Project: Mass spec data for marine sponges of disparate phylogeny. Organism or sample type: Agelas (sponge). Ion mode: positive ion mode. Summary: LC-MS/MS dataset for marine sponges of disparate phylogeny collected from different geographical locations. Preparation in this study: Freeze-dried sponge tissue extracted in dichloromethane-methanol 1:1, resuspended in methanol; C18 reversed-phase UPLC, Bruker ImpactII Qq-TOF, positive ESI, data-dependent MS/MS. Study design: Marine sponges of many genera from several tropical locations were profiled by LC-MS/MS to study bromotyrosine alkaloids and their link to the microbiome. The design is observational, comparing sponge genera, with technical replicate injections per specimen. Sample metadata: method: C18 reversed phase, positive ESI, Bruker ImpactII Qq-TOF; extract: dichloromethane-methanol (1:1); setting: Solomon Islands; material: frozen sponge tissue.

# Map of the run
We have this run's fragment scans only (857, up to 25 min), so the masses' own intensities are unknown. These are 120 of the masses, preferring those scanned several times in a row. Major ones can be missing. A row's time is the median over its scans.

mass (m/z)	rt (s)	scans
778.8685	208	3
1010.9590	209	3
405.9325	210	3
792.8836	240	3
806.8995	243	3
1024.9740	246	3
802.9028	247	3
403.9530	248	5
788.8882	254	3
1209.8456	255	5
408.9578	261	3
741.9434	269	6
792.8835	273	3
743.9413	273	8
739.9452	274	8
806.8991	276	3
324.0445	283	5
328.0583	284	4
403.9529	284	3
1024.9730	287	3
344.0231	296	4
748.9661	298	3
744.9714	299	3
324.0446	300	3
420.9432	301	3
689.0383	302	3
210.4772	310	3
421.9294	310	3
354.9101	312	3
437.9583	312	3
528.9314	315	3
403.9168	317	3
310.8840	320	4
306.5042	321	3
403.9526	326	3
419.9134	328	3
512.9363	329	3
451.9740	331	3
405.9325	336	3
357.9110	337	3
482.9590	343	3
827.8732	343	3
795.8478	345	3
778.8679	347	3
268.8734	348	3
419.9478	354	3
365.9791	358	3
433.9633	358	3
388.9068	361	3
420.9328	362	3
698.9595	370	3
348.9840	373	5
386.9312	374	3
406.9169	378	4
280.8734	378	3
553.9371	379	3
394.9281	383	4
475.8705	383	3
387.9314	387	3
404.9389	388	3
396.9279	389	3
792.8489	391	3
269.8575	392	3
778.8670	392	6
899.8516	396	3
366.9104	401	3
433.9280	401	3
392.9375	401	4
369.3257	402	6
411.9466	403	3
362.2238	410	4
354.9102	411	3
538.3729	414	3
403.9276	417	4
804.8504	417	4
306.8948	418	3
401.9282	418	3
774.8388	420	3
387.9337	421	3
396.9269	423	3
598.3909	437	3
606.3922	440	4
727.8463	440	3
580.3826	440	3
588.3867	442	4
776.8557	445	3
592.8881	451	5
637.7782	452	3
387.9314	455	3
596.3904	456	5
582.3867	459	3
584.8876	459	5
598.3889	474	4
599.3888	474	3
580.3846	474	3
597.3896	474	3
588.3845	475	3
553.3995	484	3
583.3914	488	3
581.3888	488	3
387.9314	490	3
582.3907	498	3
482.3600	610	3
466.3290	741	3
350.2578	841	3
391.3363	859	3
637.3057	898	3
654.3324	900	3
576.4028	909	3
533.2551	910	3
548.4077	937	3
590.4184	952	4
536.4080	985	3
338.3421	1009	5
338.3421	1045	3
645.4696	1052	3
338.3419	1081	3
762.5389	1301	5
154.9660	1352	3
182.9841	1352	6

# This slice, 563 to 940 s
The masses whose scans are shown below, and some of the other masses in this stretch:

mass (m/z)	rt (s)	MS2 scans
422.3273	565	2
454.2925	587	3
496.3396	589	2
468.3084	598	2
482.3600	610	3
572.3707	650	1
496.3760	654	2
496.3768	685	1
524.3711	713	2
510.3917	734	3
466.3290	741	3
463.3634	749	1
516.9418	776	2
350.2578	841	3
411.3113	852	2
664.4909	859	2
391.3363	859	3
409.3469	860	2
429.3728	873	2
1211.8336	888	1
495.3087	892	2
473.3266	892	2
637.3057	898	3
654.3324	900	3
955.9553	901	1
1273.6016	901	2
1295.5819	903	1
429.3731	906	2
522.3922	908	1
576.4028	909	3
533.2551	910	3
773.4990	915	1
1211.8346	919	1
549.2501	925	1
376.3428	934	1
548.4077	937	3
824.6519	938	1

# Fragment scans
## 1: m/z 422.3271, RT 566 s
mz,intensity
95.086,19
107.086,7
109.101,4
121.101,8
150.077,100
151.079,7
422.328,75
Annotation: C26H40N5+; most likely C26H40N5 as [M]+. No structure assigned. (p = 0.97).
Possible structures for C26H40N5 [M]+ (probability):
  0.17 CC(=CC[n+]1cn(C)c2ncnc(N)c21)CCC1(C)C(C)CCC2(C)C(C)=CCCC21
  0.13 CC(=CCn1c[n+](C)c2ncnc(N)c21)CCC1(C)C2=CCCC(C)(C)C2CCC1C
  0.12 CC(=CCn1c[n+](C)c2c(N)ncnc21)CCC1(C)C(C)CCC2(C)C(C)=CCCC21
  0.07 agelasine D, C=C1CCC2C(C)(C)CCCC2(C)C1CCC(C)=CCn1c[n+](C)c2ncnc(N)c21
  0.07 CC(=CC[N+]1=CN(C)c2nncc(N)c21)CCC1(C)C2=CCCC(C)(C)C2CCC1C
  0.44 none of these
Assigned peaks:
  95.086: C7H11+
  107.086: C8H11+
  109.101: C8H13+
  121.101: C9H13+
  150.077: C6H8N5+
  422.328: precursor

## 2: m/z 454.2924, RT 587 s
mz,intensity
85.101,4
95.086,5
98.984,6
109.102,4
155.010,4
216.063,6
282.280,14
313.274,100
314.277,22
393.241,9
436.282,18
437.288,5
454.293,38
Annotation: Fragments are those of a lysophosphatidylethanolamine. Mass fits LPE 16:0, C21H44NO7P, as [M+H]+.
Assigned peaks:
  85.101: C6H13+
  95.086: C7H11+
  98.984: H4O4P+
  109.102: C8H13+
  155.010: C3H8O5P+
  216.063: C5H15NO6P+
  282.280: C18H36NO+ (loss of C3H9O6P)
  313.274: C19H37O3+ (loss of C2H8NO4P)
  393.241: C19H38O6P+ (loss of C2H7NO)
  436.282: C21H43NO6P+ (loss of H2O)
  454.293: precursor

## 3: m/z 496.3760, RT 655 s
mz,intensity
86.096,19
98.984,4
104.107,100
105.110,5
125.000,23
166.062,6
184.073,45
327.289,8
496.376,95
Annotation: Likely the lipid LPC O-17:0 (C25H54NO6P, [M+H]+). (p = 0.79).
Assigned peaks:
  86.096: C5H12N+
  98.984: H4O4P+
  104.107: C5H14NO+
  125.000: C2H6O4P+
  184.073: C5H15NO4P+
  327.289: C20H39O3+
  496.376: precursor

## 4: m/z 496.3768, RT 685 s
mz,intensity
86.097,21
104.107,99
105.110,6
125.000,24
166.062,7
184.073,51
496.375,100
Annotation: Likely the lipid LPC O-17:0 (C25H54NO6P, [M+H]+). (p = 0.80).
Assigned peaks:
  86.097: C5H12N+
  104.107: C5H14NO+
  125.000: C2H6O4P+
  166.062: C5H13NO3P+
  184.073: C5H15NO4P+
  496.375: precursor

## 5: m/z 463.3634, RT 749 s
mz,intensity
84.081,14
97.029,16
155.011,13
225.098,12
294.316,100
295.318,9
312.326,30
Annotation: By mass alone: 97.029 C5H5O2+, 84.081 C5H10N+. Candidate ion formulas, none certain: C26H47N4O3+ 0.38. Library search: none.

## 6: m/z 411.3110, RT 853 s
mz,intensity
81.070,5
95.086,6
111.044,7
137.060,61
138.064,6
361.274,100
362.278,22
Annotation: Ion formula probably C24H43O5+. (p = 0.73).
Assigned peaks:
  81.070: C6H9+
  95.086: C7H11+
  111.044: C6H7O2+
  137.060: C8H9O2+
  361.274: C23H37O3+

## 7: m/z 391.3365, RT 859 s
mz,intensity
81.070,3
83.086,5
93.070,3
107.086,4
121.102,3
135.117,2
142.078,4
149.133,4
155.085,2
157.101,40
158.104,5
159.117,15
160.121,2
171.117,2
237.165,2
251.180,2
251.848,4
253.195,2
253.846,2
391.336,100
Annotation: Ion formula probably C29H43+. Another ion of the same compound would help confirm this. (p = 0.59).
Assigned peaks:
  81.070: C6H9+
  83.086: C6H11+
  93.070: C7H9+
  107.086: C8H11+
  121.102: C9H13+
  135.117: C10H15+
  149.133: C11H17+
  155.085: C12H11+
  157.101: C12H13+
  159.117: C12H15+
  171.117: C13H15+
  237.165: C18H21+ (loss of C11H22)
  251.180: C19H23+ (loss of C10H20)
  253.195: C19H25+ (loss of C10H18)
  391.336: precursor

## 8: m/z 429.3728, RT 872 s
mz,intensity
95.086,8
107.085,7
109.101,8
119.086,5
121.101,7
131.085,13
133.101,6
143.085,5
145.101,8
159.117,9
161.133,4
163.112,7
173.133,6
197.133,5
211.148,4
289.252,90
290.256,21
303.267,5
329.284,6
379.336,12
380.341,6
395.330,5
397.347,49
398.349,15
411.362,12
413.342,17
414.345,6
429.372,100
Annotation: Composition C29H49O2+; not identified further. (p = 1.00).
Assigned peaks:
  95.086: C7H11+
  107.085: C8H11+
  109.101: C8H13+
  119.086: C9H11+
  121.101: C9H13+
  131.085: C10H11+
  133.101: C10H13+
  143.085: C11H11+
  145.101: C11H13+
  159.117: C12H15+
  161.133: C12H17+
  163.112: C11H15O+
  173.133: C13H17+
  197.133: C15H17+
  211.148: C16H19+
  289.252: C20H33O+ (loss of C9H16O)
  303.267: C21H35O+ (loss of C8H14O)
  329.284: C23H37O+ (loss of C6H12O)
  379.336: C28H43+
  395.330: C28H43O+
  397.347: C28H45O+ (loss of CH4O)
  411.362: C29H47O+ (loss of H2O)
  413.342: C28H45O2+ (loss of CH4)
  429.372: precursor

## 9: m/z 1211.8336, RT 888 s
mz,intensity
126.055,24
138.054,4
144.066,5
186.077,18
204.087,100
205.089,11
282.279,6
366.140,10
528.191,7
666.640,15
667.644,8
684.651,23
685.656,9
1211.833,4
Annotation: [M+H]+ of C62H118N2O20; a weak lead is CCCCCCCCCCCCCCCCCCCCCCC(O)C(=O)NC(COC1OC(CO)C(O)C(OC2OC(CO)C(O)C(O)C2NC(C)=O)C1OC1OC(CO)C(O)C(O)C1O)C(O)C(O)CCCCCCCCCCCCCC or something close to it. (p = 0.52).
Assigned peaks:
  126.055: C6H8NO2+
  144.066: C6H10NO3+
  186.077: C8H12NO4+
  204.087: C8H14NO5+
  282.279: C18H36NO+
  366.140: C14H24NO10+
  1211.833: precursor

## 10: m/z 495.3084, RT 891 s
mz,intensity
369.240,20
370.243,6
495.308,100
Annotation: Ion formula probably C29H44NaO5+. (p = 0.63). Likely class: Steroids and steroid derivatives.
Assigned peaks:
  369.240: C22H34NaO3+ (loss of C7H10O2)
  495.308: precursor

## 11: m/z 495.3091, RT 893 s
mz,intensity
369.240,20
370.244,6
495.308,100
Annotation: Ion formula probably C29H44NaO5+. (p = 0.63) Likely class: Steroids and steroid derivatives.

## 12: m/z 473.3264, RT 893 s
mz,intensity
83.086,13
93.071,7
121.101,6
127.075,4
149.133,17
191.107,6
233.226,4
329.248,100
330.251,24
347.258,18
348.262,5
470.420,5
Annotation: Ion formula probably C29H45O5+. (p = 0.79).
Assigned peaks:
  83.086: C6H11+
  93.071: C7H9+
  121.101: C9H13+
  127.075: C7H11O2+
  149.133: C11H17+
  191.107: C12H15O2+
  233.226: C17H29+
  329.248: C22H33O2+ (loss of C7H12O3)
  347.258: C22H35O3+ (loss of C7H10O2)

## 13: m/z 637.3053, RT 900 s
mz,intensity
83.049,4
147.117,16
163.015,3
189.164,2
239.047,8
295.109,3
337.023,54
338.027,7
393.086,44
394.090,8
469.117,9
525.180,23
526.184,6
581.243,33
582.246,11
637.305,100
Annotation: Ion formula probably C33H51O8P2+. (p = 0.58).
Possible structures for C33H50O8P2 [M+H]+ (probability):
  0.47 CC(C)(C)c1ccc(OP2(=O)OCC3(CO2)COP(=O)(Oc2ccc(C(C)(C)C)cc2C(C)(C)C)OC3)c(C(C)(C)C)c1
  0.53 none of these
Assigned peaks:
  83.049: C5H7O+
  147.117: C11H15+
  163.015: C5H8O4P+
  189.164: C14H21+
  239.047: C11H12O4P+
  295.109: C15H20O4P+
  337.023: C11H15O8P2+
  393.086: C15H23O8P2+
  469.117: C21H27O8P2+ (loss of C12H24)
  525.180: C25H35O8P2+ (loss of C8H16)
  581.243: C29H43O8P2+ (loss of C4H8)
  637.305: precursor

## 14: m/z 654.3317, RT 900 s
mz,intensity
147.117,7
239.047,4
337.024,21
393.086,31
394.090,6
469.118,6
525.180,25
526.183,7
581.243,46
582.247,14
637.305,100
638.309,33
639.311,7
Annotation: Ion formula probably C33H54NO8P2+. Another ion of the same compound would help confirm this. (p = 0.65).
Assigned peaks:
  147.117: C11H15+
  239.047: C11H12O4P+
  337.024: C11H15O8P2+
  393.086: C15H23O8P2+
  469.118: C21H27O8P2+ (loss of C12H27N)
  525.180: C25H35O8P2+ (loss of C8H19N)
  581.243: C29H43O8P2+ (loss of C4H11N)
  637.305: C33H51O8P2+ (loss of NH3)

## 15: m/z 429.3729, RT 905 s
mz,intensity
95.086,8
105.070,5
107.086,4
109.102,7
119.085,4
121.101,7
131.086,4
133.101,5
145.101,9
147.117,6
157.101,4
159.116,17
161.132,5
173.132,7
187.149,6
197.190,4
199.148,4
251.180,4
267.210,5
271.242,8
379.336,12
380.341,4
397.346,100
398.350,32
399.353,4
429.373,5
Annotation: Composition C29H49O2+; not identified further. (p = 0.99).
Assigned peaks:
  95.086: C7H11+
  105.070: C8H9+
  107.086: C8H11+
  109.102: C8H13+
  119.085: C9H11+
  121.101: C9H13+
  131.086: C10H11+
  133.101: C10H13+
  145.101: C11H13+
  147.117: C11H15+
  157.101: C12H13+
  159.116: C12H15+
  161.132: C12H17+
  173.132: C13H17+
  187.149: C14H19+
  197.190: C13H25O+
  199.148: C15H19+
  271.242: C20H31+ (loss of C9H18O2)
  379.336: C28H43+
  397.346: C28H45O+ (loss of CH4O)
  429.373: precursor

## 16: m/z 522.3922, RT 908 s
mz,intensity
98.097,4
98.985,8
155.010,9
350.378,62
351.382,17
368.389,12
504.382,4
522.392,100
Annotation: Tentatively the lipid LPE O-22:1 (C27H56NO6P, [M+H]+). (p = 0.87).
Assigned peaks:
  98.097: C6H12N+
  98.985: H4O4P+
  155.010: C3H8O5P+
  350.378: C24H48N+ (loss of C3H9O6P)
  368.389: C24H50NO+ (loss of C3H7O5P)
  504.382: C27H55NO5P+ (loss of H2O)
  522.392: precursor

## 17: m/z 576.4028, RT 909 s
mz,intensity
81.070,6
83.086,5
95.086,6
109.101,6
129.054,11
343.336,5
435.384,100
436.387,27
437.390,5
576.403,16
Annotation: Composition C30H59NO7P+; not identified further. (p = 0.97). Likely class: Glycerophospholipids.
Assigned peaks:
  81.070: C6H9+
  83.086: C6H11+
  95.086: C7H11+
  109.101: C8H13+
  129.054: C6H9O3+
  343.336: C25H43+
  435.384: C28H51O3+ (loss of C2H8NO4P)
  576.403: precursor

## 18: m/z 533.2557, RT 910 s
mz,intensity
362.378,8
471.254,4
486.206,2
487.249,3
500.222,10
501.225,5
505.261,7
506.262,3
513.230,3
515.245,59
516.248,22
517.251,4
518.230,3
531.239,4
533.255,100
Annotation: Ion formula probably C33H33N4O3+. (p = 0.60).
Assigned peaks:
  471.254: C32H31N4+ (loss of CH2O3)
  487.249: C32H31N4O+ (loss of CH2O2)
  500.222: C32H28N4O2+•
  505.261: C32H33N4O2+ (loss of CO)
  515.245: C33H31N4O2+ (loss of H2O)
  533.255: precursor

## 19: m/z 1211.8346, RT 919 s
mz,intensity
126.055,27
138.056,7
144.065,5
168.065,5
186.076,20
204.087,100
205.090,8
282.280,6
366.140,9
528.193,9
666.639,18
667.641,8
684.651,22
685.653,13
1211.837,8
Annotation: [M+H]+ of C62H118N2O20; a weak lead is CCCCCCCCCCCCCCCCCCCCCCC(O)C(=O)NC(COC1OC(CO)C(O)C(OC2OC(CO)C(O)C(O)C2NC(C)=O)C1OC1OC(CO)C(O)C(O)C1O)C(O)C(O)CCCCCCCCCCCCCC or something close to it. (p = 0.52).
Assigned peaks:
  126.055: C6H8NO2+
  138.056: C7H8NO2+
  144.065: C6H10NO3+
  168.065: C8H10NO3+
  186.076: C8H12NO4+
  204.087: C8H14NO5+
  282.280: C18H36NO+
  366.140: C14H24NO10+
  1211.837: precursor

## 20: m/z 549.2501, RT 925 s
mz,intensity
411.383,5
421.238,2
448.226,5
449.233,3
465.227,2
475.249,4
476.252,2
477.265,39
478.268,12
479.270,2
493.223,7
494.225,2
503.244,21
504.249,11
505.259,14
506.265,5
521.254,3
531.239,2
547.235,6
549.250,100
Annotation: [M+H]+ of C33H32N4O4; a weak lead is C=Cc1c(C)c2cc3nc4c5c6nc(cc7[nH]c(cc1[nH]2)c(C)c7CC)C(C)=C6C(=O)OC5(O)C(=O)CCC4C3C or something close to it. (p = 0.50). Likely class: Tetrapyrroles and derivatives.
Possible structures for C33H32N4O4 [M+H]+ (probability):
  0.35 C=Cc1c(C)c2cc3nc4c5c6nc(cc7[nH]c(cc1[nH]2)c(C)c7CC)C(C)=C6C(=O)OC5(O)C(=O)CCC4C3C
  0.04 C=CC1=C(C)c2cc3[nH]c(c4c5[nH]c(cc6nc(cc1n2)C(C)=C6CC)c(C)c5C(=O)OC4=O)C(CCC=O)C3C (in silico)
  0.61 none of these
Assigned peaks:
  448.226: C31H30NO2+ (loss of C2H3N3O2)
  449.233: C29H29N4O+ (loss of C4H4O3)
  465.227: C29H29N4O2+ (loss of C4H4O2)
  475.249: C31H31N4O+ (loss of C2H2O3)
  477.265: C31H33N4O+ (loss of C2O3)
  493.223: C30H29N4O3+ (loss of C3H4O)
  503.244: C32H31N4O2+ (loss of CH2O2)
  505.259: C32H33N4O2+ (loss of CO2)
  521.254: C32H33N4O3+ (loss of CO)
  531.239: C33H31N4O3+ (loss of H2O)
  549.250: precursor

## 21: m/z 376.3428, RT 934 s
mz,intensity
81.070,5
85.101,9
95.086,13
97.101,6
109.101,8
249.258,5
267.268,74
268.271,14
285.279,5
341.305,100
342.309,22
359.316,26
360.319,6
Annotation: Likely the lipid MG 18:0 (C21H42O4, [M+NH4]+). (p = 0.75).
Assigned peaks:
  81.070: C6H9+
  85.101: C6H13+
  95.086: C7H11+
  97.101: C7H13+
  109.101: C8H13+
  249.258: C18H33+
  267.268: C18H35O+
  285.279: C18H37O2+ (loss of C3H9NO2)
  341.305: C21H41O3+ (loss of H2O + NH3)
  359.316: C21H43O4+ (loss of NH3)

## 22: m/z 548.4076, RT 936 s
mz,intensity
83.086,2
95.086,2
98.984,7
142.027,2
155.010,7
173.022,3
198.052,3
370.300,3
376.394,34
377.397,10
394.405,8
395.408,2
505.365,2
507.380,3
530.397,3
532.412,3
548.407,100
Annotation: Likely the lipid LPE O-24:2 (C29H58NO6P, [M+H]+). (p = 0.79).
Assigned peaks:
  83.086: C6H11+
  95.086: C7H11+
  98.984: H4O4P+
  142.027: C2H9NO4P+
  155.010: C3H8O5P+
  173.022: C3H10O6P+
  198.052: C5H13NO5P+
  376.394: C26H50N+ (loss of C3H9O6P)
  394.405: C26H52NO+ (loss of C3H7O5P)
  505.365: C27H54O6P+ (loss of C2H5N)
  507.380: C27H56O6P+ (loss of C2H3N)
  530.397: C29H57NO5P+ (loss of H2O)
  548.407: precursor

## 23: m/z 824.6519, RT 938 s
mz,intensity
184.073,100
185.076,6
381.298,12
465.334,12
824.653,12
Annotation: C48H91NO7P+; most likely C48H90NO7P as [M+H]+. No structure assigned. (p = 0.82). Likely class: Glycerophospholipids.
Assigned peaks:
  184.073: C5H15NO4P+
  381.298: C23H41O4+
  465.334: C24H50O6P+
  824.653: precursor

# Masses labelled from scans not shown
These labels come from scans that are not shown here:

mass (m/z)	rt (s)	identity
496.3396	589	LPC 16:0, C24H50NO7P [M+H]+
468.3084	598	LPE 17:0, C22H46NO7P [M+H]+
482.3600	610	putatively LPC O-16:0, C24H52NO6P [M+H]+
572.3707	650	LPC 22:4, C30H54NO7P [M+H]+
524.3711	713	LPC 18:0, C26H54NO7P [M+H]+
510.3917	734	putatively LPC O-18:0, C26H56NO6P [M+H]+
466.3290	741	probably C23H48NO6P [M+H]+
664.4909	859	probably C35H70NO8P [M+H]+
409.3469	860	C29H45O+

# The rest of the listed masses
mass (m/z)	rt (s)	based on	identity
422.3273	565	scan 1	probably C26H40N5 [M]+
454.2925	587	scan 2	LPE 16:0, C21H44NO7P [M+H]+
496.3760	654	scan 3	likely LPC O-17:0, C25H54NO6P [M+H]+
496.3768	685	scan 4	likely LPC O-17:0, C25H54NO6P [M+H]+
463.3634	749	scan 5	unassigned
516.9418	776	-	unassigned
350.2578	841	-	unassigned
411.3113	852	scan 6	tentatively C24H43O5+
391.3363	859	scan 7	tentatively C29H43+
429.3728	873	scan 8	C29H49O2+
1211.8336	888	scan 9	tentatively CCCCCCCCCCCCCCCCCCCCCCC(O)C(=O)NC(COC1OC(CO)C(O)C(OC2OC(CO)C(O)C(O)C2NC(C)=O)C1OC1OC(CO)C(O)C(O)C1O)C(O)C(O)CCCCCCCCCCCCCC or an isomer, C62H118N2O20 [M+H]+
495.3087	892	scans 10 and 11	tentatively C29H44NaO5+
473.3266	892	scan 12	tentatively C29H45O5+
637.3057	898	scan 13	tentatively C33H51O8P2+
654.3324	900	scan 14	tentatively C33H54NO8P2+
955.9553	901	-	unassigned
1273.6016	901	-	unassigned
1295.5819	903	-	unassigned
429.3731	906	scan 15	C29H49O2+
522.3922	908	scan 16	tentatively LPE O-22:1, C27H56NO6P [M+H]+
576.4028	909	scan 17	C30H59NO7P+
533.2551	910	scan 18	tentatively C33H33N4O3+
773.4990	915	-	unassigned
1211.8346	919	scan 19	tentatively CCCCCCCCCCCCCCCCCCCCCCC(O)C(=O)NC(COC1OC(CO)C(O)C(OC2OC(CO)C(O)C(O)C2NC(C)=O)C1OC1OC(CO)C(O)C(O)C1O)C(O)C(O)CCCCCCCCCCCCCC or an isomer, C62H118N2O20 [M+H]+
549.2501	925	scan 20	tentatively C=Cc1c(C)c2cc3nc4c5c6nc(cc7[nH]c(cc1[nH]2)c(C)c7CC)C(C)=C6C(=O)OC5(O)C(=O)CCC4C3C or an isomer, C33H32N4O4 [M+H]+
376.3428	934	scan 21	likely MG 18:0, C21H42O4 [M+NH4]+
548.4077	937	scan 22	likely LPE O-24:2, C29H58NO6P [M+H]+
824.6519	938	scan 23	probably C48H90NO7P [M+H]+